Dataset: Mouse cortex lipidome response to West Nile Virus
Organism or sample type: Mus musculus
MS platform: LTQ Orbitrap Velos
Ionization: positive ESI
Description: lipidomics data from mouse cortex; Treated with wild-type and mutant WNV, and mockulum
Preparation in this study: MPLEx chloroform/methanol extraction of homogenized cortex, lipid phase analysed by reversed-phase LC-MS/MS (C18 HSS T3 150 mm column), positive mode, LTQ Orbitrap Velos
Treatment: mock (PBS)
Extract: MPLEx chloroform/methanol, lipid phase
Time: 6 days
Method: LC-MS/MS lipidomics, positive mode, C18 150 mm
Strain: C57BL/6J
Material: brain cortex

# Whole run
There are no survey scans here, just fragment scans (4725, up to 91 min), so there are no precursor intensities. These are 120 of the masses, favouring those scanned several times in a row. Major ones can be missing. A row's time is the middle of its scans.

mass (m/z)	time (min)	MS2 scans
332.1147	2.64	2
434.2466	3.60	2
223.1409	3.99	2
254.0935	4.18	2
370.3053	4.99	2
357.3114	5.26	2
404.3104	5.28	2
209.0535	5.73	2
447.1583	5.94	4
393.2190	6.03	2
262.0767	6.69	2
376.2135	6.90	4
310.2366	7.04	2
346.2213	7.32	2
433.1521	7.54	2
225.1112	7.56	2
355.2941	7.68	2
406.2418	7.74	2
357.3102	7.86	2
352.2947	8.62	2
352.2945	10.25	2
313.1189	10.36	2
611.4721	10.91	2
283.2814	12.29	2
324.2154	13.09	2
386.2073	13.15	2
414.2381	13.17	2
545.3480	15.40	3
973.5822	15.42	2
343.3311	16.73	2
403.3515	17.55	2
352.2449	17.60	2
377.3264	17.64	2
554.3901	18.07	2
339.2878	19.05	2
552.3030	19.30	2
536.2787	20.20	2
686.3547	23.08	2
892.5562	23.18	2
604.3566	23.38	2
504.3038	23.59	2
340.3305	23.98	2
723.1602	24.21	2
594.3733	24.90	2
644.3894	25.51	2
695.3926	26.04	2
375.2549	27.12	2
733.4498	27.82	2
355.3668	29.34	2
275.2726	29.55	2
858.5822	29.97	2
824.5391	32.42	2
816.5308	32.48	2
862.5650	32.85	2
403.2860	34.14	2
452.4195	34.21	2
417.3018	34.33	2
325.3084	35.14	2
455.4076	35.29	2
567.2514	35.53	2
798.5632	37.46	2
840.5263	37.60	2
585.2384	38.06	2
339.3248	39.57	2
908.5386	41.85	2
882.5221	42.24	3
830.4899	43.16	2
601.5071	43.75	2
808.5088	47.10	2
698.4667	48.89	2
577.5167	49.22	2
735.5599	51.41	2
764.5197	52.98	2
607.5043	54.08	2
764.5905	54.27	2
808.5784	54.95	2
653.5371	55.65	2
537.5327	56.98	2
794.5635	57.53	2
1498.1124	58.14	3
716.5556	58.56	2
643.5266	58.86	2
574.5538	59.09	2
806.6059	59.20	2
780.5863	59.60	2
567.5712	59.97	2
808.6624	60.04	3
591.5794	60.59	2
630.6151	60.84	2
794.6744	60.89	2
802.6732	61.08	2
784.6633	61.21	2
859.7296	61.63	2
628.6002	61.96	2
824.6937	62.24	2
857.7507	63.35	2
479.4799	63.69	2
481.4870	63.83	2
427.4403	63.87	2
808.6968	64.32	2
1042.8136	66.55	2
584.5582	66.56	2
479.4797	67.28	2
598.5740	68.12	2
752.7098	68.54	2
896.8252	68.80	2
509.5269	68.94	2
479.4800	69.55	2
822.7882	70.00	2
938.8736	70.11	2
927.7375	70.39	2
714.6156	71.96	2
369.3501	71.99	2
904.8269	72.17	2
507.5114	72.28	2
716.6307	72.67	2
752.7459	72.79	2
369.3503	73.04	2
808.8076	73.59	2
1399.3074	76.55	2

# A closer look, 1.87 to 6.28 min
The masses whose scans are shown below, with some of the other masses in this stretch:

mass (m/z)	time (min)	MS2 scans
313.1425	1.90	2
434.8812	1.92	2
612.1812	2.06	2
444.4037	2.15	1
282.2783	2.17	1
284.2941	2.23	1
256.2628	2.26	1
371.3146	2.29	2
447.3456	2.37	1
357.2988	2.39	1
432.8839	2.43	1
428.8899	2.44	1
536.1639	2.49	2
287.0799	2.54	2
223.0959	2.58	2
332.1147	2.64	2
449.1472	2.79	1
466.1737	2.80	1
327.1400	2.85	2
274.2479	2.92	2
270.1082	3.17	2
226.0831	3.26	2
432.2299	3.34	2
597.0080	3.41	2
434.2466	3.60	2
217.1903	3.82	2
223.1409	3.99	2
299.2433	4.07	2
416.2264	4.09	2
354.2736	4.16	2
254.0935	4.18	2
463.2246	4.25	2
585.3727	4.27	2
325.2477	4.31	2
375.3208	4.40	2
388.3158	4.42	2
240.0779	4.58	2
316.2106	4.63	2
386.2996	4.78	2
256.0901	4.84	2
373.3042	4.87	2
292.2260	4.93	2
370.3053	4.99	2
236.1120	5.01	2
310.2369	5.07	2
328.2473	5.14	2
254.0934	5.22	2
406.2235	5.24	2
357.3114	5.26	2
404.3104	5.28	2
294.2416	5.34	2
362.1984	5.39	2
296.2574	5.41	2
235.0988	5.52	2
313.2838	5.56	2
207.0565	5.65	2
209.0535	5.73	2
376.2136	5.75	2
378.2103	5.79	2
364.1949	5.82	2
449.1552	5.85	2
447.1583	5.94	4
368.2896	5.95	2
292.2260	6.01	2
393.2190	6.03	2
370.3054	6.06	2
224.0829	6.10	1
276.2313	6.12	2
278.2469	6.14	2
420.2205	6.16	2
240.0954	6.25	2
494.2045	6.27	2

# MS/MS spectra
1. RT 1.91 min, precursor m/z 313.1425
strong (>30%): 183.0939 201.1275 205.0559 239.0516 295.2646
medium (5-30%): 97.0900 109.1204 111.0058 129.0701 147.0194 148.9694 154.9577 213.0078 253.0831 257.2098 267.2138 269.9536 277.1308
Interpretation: Ion formula probably C19H21O4+. This scan alone may not settle the call.

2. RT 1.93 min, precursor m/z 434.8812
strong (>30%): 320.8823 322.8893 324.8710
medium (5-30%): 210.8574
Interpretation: Likely inorganic or metal-containing ion.

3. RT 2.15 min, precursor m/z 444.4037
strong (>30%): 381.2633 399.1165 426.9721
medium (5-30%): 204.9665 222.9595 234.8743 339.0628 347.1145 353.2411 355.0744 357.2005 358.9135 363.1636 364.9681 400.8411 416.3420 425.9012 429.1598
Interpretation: Ion formula probably C26H54NO4+. This scan alone may not settle the call. Much of the strong signal is not assigned to this ion.

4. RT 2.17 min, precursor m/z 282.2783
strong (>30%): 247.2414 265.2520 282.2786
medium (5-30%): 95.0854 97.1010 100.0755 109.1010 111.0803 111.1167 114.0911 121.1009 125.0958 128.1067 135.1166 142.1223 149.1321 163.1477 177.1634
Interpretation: A weak lead: FA 18:1 amide, C18H35NO, [M+H]+.
Peak formulas, by exact mass: 95.0854: C7H11+ (loss of C11H25NO) | 97.1010: C7H13+ (loss of C11H23NO) | 100.0755: C5H10NO+ (loss of C13H26) | 109.1010: C8H13+ (loss of C10H23NO) | 111.0803: C7H11O+ (loss of C11H25N) | 111.1167: C8H15+ (loss of C10H21NO) | 114.0911: C6H12NO+ (loss of C12H24) | 121.1009: C9H13+ | 125.0958: C8H13O+ (loss of C10H23N) | 128.1067: C7H14NO+ (loss of C11H22) | 135.1166: C10H15+ | 142.1223: C8H16NO+ (loss of C10H20) | 149.1321: C11H17+ | 247.2414: C18H31+ (loss of H2O + NH3) | 265.2520: C18H33O+ (loss of NH3) | 282.2786: precursor

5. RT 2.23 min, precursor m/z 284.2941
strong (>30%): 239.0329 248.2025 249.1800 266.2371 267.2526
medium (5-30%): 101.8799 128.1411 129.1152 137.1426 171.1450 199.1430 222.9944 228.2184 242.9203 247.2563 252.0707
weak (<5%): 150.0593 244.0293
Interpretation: Ion formula probably C18H38NO+.

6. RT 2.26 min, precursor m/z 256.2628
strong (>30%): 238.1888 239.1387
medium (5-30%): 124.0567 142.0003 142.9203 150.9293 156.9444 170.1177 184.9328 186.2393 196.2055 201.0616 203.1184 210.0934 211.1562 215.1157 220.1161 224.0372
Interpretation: Ion formula probably C16H34NO+. This scan alone may not settle the call.

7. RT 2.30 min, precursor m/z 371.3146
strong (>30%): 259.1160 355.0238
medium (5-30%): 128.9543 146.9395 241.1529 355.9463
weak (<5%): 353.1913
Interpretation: The ion is C22H43O4+. This scan alone may not settle the call. Much of the strong signal is not assigned to this ion.

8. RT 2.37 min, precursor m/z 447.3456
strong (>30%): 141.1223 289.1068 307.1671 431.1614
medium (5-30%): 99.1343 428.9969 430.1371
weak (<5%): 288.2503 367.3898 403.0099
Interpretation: Ion formula probably C28H47O4+. This scan alone may not settle the call. Much of the strong signal is not assigned to this ion.

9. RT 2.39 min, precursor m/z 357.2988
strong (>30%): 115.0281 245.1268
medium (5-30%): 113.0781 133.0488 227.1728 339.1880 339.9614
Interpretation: The ion is C21H41O4+. This scan alone may not settle the call. Much of the strong signal is not assigned to this ion.

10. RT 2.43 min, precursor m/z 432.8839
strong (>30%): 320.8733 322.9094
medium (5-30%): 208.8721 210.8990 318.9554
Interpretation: Likely inorganic or metal-containing ion.

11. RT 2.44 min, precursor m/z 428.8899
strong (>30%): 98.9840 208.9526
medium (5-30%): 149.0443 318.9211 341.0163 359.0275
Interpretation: Likely Tris(1,3-dichloro-2-propyl) phosphate, O=P(OC(CCl)CCl)(OC(CCl)CCl)OC(CCl)CCl or a close isomer (C9H15Cl6O4P, [M+H]+). Class: Organic phosphoric acids and derivatives.
Ranked candidates for C9H15Cl6O4P [M+H]+: 0.40 Tris(1,3-dichloro-2-propyl) phosphate, O=P(OC(CCl)CCl)(OC(CCl)CCl)OC(CCl)CCl | 0.60 not listed
Peak formulas, by exact mass: 208.9526: C3H8Cl2O4P+

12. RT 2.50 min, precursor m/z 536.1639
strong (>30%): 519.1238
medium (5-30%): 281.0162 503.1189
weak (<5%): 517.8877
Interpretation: Likely siloxane background ion. This scan alone may not settle the call.

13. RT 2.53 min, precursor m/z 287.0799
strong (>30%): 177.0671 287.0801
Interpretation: Ion formula probably C9H21O6P2+.
Ranked candidates for C9H20O6P2 [M+H]+: 0.29 CCC1(COP(C)(=O)OC)COP(C)(=O)OC1 | 0.71 not listed
Peak formulas, by exact mass: 177.0671: C7H14O3P+ (loss of C2H7O3P) | 287.0801: precursor

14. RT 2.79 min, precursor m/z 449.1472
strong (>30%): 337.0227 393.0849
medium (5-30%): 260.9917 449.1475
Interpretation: Ion formula probably C19H31O8P2+. This scan alone may not settle the call.
Ranked candidates for C19H30O8P2 [M+H]+: 0.32 CC(C)(C)c1ccc(OP2(=O)OCC3(COP(=O)(O)OC3)CO2)c(C(C)(C)C)c1 | 0.68 not listed
Peak formulas, by exact mass: 260.9917: C5H11O8P2+ (loss of C14H20) | 337.0227: C11H15O8P2+ (loss of C8H16) | 393.0849: C15H23O8P2+ (loss of C4H8) | 449.1475: precursor

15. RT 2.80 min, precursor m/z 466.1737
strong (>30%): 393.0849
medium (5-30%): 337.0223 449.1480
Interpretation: Neutral losses: NH3 to 449.1480. Tentative formulas, best first: C28H24N3O4+ 0.64. If C28H24N3O4+: fragments: 449.1480 C28H21N2O4+, 393.0849 C24H13N2O4+. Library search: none.

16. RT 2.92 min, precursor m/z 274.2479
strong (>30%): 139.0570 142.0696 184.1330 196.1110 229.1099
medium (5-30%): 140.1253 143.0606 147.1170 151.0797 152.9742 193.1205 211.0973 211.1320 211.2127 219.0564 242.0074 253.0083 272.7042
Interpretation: No confident formula. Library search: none.

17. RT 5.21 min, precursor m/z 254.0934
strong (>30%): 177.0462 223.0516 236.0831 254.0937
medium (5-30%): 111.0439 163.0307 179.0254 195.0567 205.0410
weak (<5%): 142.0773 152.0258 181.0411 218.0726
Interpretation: C13H17ClNO2+; most likely C13H16ClNO2 as [M+H]+. No structure assigned.
Ranked candidates for C13H16ClNO2 [M+H]+: 0.24 Cyclohexanone, 2-(2-chlorophenyl)-6-hydroxy-2-(methylamino), CNC1(c2ccccc2Cl)CCCC(O)C1=O | 0.17 4-Hydroxyketamine, CNC1(c2ccccc2Cl)CC(O)CCC1=O | 0.13 CNC1(c2ccccc2Cl)CCC(O)CC1=O | 0.46 not listed
Peak formulas, by exact mass: 111.0439: C6H7O2+ (loss of C7H10ClN) | 152.0258: C8H7ClN+ (loss of C5H10O2) | 163.0307: C10H8Cl+ (loss of C3H9NO2) | 177.0462: C11H10Cl+ (loss of C2H7NO2) | 179.0254: C10H8ClO+ (loss of C3H9NO) | 181.0411: C10H10ClO+ (loss of C3H7NO) | 195.0567: C11H12ClO+ (loss of C2H5NO) | 205.0410: C12H10ClO+ | 218.0726: C13H13ClN+ (loss of 2 H2O) | 223.0516: C12H12ClO2+ (loss of CH5N) | 236.0831: C13H15ClNO+ (loss of H2O) | 254.0937: precursor

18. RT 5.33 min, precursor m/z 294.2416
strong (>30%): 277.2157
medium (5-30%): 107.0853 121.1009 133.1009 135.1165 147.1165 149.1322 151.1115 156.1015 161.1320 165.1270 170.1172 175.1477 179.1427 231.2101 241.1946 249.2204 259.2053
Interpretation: The ion is C18H32NO2+.
Peak formulas, by exact mass: 107.0853: C8H11+ (loss of C10H21NO2) | 121.1009: C9H13+ (loss of C9H19NO2) | 133.1009: C10H13+ (loss of C8H19NO2) | 135.1165: C10H15+ (loss of C8H17NO2) | 147.1165: C11H15+ (loss of C7H17NO2) | 149.1322: C11H17+ (loss of C7H15NO2) | 151.1115: C10H15O+ (loss of C8H17NO) | 156.1015: C8H14NO2+ (loss of C10H18) | 161.1320: C12H17+ (loss of C6H15NO2) | 165.1270: C11H17O+ (loss of C7H15NO) | 170.1172: C9H16NO2+ (loss of C9H16) | 175.1477: C13H19+ (loss of C5H13NO2) | 179.1427: C12H19O+ (loss of C6H13NO) | 231.2101: C17H27+ (loss of CH5NO2) | 241.1946: C18H25+ (loss of 2 H2O + NH3) | 249.2204: C17H29O+ (loss of CH3NO) | 259.2053: C18H27O+ (loss of H2O + NH3) | 277.2157: C18H29O2+ (loss of NH3)

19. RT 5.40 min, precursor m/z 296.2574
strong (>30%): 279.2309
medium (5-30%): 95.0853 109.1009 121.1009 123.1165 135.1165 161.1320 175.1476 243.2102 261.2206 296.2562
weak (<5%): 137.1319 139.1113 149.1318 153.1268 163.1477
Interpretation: The ion is C18H34NO2+. Class: Fatty Acyls.
Peak formulas, by exact mass: 95.0853: C7H11+ | 109.1009: C8H13+ (loss of C10H21NO2) | 121.1009: C9H13+ (loss of C9H21NO2) | 123.1165: C9H15+ (loss of C9H19NO2) | 135.1165: C10H15+ (loss of C8H19NO2) | 137.1319: C10H17+ (loss of C8H17NO2) | 139.1113: C9H15O+ (loss of C9H19NO) | 149.1318: C11H17+ (loss of C7H17NO2) | 153.1268: C10H17O+ (loss of C8H17NO) | 161.1320: C12H17+ | 163.1477: C12H19+ (loss of C6H15NO2) | 243.2102: C18H27+ (loss of 2 H2O + NH3) | 261.2206: C18H29O+ (loss of H2O + NH3) | 279.2309: C18H31O2+ (loss of NH3) | 296.2562: precursor

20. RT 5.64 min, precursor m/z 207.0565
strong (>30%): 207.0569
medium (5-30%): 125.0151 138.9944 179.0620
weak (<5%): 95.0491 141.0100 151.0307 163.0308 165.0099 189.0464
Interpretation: The ion is C12H12ClO+.
Ranked candidates: 0.22 2-(2-chlorophenyl)-2-hydroxycyclohexan-1-one, O=C1CCCCC1(O)c1ccccc1Cl as [M+H-H2O]+ | 0.04 2-(4-chlorophenyl)cyclohex-2-en-1-one, O=C1CCCC=C1c1ccc(Cl)cc1 as [M+H]+ | 0.04 2-[(2-chlorophenyl)methylidene]cyclopentan-1-one, O=C1CCCC1=Cc1ccccc1Cl as [M+H]+ | 0.70 not listed
Peak formulas, by exact mass: 95.0491: C6H7O+ (loss of C6H5Cl) | 125.0151: C7H6Cl+ (loss of C5H6O) | 138.9944: C7H4ClO+ (loss of C5H8) | 141.0100: C7H6ClO+ (loss of C5H6) | 151.0307: C9H8Cl+ (loss of C3H4O) | 163.0308: C10H8Cl+ (loss of C2H4O) | 165.0099: C9H6ClO+ (loss of C3H6) | 179.0620: C11H12Cl+ (loss of CO) | 189.0464: C12H10Cl+ (loss of H2O) | 207.0569: precursor

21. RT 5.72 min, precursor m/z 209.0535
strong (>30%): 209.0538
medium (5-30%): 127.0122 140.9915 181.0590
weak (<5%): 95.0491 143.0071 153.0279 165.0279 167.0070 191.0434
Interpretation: The ion is best explained as C9H12ClF2O+.
Peak formulas, by exact mass: 95.0491: C6H7O+ (loss of C3H5ClF2) | 127.0122: C4H6ClF2+ (loss of C5H6O) | 140.9915: C4H4ClF2O+ (loss of C5H8) | 143.0071: C4H6ClF2O+ (loss of C5H6) | 153.0279: C6H8ClF2+ (loss of C3H4O) | 165.0279: C7H8ClF2+ (loss of C2H4O) | 167.0070: C6H6ClF2O+ (loss of C3H6) | 181.0590: C8H12ClF2+ (loss of CO) | 191.0434: C9H10ClF2+ (loss of H2O) | 209.0538: precursor

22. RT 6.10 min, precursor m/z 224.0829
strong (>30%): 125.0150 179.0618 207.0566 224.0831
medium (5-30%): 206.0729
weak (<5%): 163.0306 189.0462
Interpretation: [M+H]+ of C12H14ClNO. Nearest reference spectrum Norketamine, NC1(c2ccccc2Cl)CCCCC1=O; the fit is partial, so an isomer is as likely.
Peak formulas, by exact mass: 125.0150: C7H6Cl+ (loss of C5H9NO) | 163.0306: C10H8Cl+ (loss of C2H7NO) | 179.0618: C11H12Cl+ (loss of CH3NO) | 189.0462: C12H10Cl+ (loss of H2O + NH3) | 206.0729: C12H13ClN+ (loss of H2O) | 207.0566: C12H12ClO+ (loss of NH3) | 224.0831: precursor

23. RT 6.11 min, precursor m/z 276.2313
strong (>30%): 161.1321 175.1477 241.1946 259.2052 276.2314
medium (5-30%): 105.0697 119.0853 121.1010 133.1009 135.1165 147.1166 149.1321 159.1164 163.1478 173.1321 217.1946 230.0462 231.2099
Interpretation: The ion is C18H30NO+.
Peak formulas, by exact mass: 105.0697: C8H9+ (loss of C10H21NO) | 119.0853: C9H11+ (loss of C9H19NO) | 121.1010: C9H13+ (loss of C9H17NO) | 133.1009: C10H13+ (loss of C8H17NO) | 135.1165: C10H15+ (loss of C8H15NO) | 147.1166: C11H15+ (loss of C7H15NO) | 149.1321: C11H17+ (loss of C7H13NO) | 159.1164: C12H15+ (loss of C6H15NO) | 161.1321: C12H17+ (loss of C6H13NO) | 163.1478: C12H19+ (loss of C6H11NO) | 173.1321: C13H17+ (loss of C5H13NO) | 175.1477: C13H19+ (loss of C5H11NO) | 217.1946: C16H25+ (loss of C2H5NO) | 231.2099: C17H27+ (loss of CH3NO) | 241.1946: C18H25+ (loss of H2O + NH3) | 259.2052: C18H27O+ (loss of NH3) | 276.2314: precursor

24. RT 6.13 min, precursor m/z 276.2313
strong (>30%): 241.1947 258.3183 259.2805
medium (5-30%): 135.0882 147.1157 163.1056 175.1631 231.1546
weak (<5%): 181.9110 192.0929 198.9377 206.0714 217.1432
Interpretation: The ion is C18H30NO+. This scan alone may not settle the call. Much of the strong signal is not assigned to this ion.

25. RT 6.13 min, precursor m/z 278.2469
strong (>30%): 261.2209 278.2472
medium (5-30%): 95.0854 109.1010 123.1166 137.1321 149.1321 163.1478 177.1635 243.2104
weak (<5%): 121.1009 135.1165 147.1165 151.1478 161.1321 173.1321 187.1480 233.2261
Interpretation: The ion is C18H32NO+.
Peak formulas, by exact mass: 95.0854: C7H11+ (loss of C11H21NO) | 109.1010: C8H13+ (loss of C10H19NO) | 121.1009: C9H13+ (loss of C9H19NO) | 123.1166: C9H15+ (loss of C9H17NO) | 135.1165: C10H15+ (loss of C8H17NO) | 137.1321: C10H17+ (loss of C8H15NO) | 147.1165: C11H15+ (loss of C7H17NO) | 149.1321: C11H17+ (loss of C7H15NO) | 151.1478: C11H19+ (loss of C7H13NO) | 161.1321: C12H17+ (loss of C6H15NO) | 163.1478: C12H19+ (loss of C6H13NO) | 177.1635: C13H21+ (loss of C5H11NO) | 233.2261: C17H29+ (loss of CH3NO) | 243.2104: C18H27+ (loss of H2O + NH3) | 261.2209: C18H29O+ (loss of NH3) | 278.2472: precursor

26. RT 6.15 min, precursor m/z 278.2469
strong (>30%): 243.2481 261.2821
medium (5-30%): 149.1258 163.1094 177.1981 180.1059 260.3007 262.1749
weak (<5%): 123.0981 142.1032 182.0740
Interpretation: The ion is C18H32NO+. This scan alone may not settle the call. Much of the strong signal is not assigned to this ion.

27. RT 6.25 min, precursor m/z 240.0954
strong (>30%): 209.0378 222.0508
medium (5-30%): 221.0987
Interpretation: Ion formula probably C13H17ClNO+. The selected precursor is its M+2 isotope peak.

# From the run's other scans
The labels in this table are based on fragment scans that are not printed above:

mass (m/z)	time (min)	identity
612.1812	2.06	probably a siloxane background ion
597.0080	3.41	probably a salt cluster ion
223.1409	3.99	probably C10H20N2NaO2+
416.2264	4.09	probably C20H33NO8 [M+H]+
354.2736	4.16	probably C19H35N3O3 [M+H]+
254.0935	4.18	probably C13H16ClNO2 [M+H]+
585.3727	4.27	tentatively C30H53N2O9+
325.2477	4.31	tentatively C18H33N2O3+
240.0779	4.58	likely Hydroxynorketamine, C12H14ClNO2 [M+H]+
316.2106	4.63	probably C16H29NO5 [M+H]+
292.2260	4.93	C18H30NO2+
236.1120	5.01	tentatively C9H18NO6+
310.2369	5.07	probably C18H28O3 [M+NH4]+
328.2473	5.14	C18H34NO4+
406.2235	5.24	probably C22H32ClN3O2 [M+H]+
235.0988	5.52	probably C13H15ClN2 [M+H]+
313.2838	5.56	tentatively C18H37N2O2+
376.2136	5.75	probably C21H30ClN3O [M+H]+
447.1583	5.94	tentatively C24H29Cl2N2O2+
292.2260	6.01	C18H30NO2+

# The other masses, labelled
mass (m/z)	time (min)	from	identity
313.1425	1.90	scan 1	tentatively C19H21O4+
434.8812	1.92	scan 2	probably an inorganic or metal-containing ion
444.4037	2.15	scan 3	tentatively C26H54NO4+ (the spectrum may be mixed)
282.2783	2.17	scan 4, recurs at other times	tentatively FA 18:1 amide, C18H35NO [M+H]+, usually a lab contaminant (perhaps background, or a peak's tail)
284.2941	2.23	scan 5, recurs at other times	tentatively C18H38NO+ (perhaps background, or a peak's tail)
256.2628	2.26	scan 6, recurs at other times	tentatively C16H34NO+ (perhaps background, or a peak's tail)
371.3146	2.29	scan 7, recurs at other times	probably C22H43O4+ (the spectrum may be mixed) (perhaps background, or a peak's tail)
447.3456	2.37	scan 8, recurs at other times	tentatively C28H47O4+ (the spectrum may be mixed) (perhaps background, or a peak's tail)
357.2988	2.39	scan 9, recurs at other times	probably C21H41O4+ (the spectrum may be mixed) (perhaps background, or a peak's tail)
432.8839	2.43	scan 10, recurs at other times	probably an inorganic or metal-containing ion (perhaps background, or a peak's tail)
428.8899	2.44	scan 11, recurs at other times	likely Tris(1,3-dichloro-2-propyl) phosphate or an isomer, C9H15Cl6O4P [M+H]+, usually a lab contaminant (perhaps background, or a peak's tail)
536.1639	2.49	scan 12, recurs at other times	probably a siloxane background ion (perhaps background, or a peak's tail)
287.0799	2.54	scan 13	tentatively C9H21O6P2+
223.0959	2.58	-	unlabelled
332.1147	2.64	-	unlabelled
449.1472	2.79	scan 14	tentatively C19H31O8P2+
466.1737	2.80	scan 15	unlabelled
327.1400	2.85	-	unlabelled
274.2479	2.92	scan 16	unlabelled
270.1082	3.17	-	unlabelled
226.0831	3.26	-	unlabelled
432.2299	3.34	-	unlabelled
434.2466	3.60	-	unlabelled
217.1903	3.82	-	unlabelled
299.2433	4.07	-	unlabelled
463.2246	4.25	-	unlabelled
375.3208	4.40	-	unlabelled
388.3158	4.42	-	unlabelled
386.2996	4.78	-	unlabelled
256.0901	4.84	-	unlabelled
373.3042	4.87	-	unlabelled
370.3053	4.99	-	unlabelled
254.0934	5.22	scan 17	probably C13H16ClNO2 [M+H]+
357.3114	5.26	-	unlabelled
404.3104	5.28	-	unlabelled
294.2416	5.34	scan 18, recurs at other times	C18H32NO2+ (perhaps background, or a peak's tail)
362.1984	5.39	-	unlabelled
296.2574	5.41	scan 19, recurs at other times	C18H34NO2+ (perhaps background, or a peak's tail)
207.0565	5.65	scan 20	C12H12ClO+
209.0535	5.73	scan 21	C9H12ClF2O+
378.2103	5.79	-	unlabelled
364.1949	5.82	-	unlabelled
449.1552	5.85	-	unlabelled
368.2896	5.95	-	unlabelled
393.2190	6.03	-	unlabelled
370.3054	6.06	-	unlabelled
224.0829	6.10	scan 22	tentatively Norketamine or an isomer, C12H14ClNO [M+H]+
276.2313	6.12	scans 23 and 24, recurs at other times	C18H30NO+ (perhaps background, or a peak's tail)
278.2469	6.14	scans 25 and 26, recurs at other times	C18H32NO+ (perhaps background, or a peak's tail)
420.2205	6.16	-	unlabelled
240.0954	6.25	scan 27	perhaps an isotope peak of C13H17ClNO+
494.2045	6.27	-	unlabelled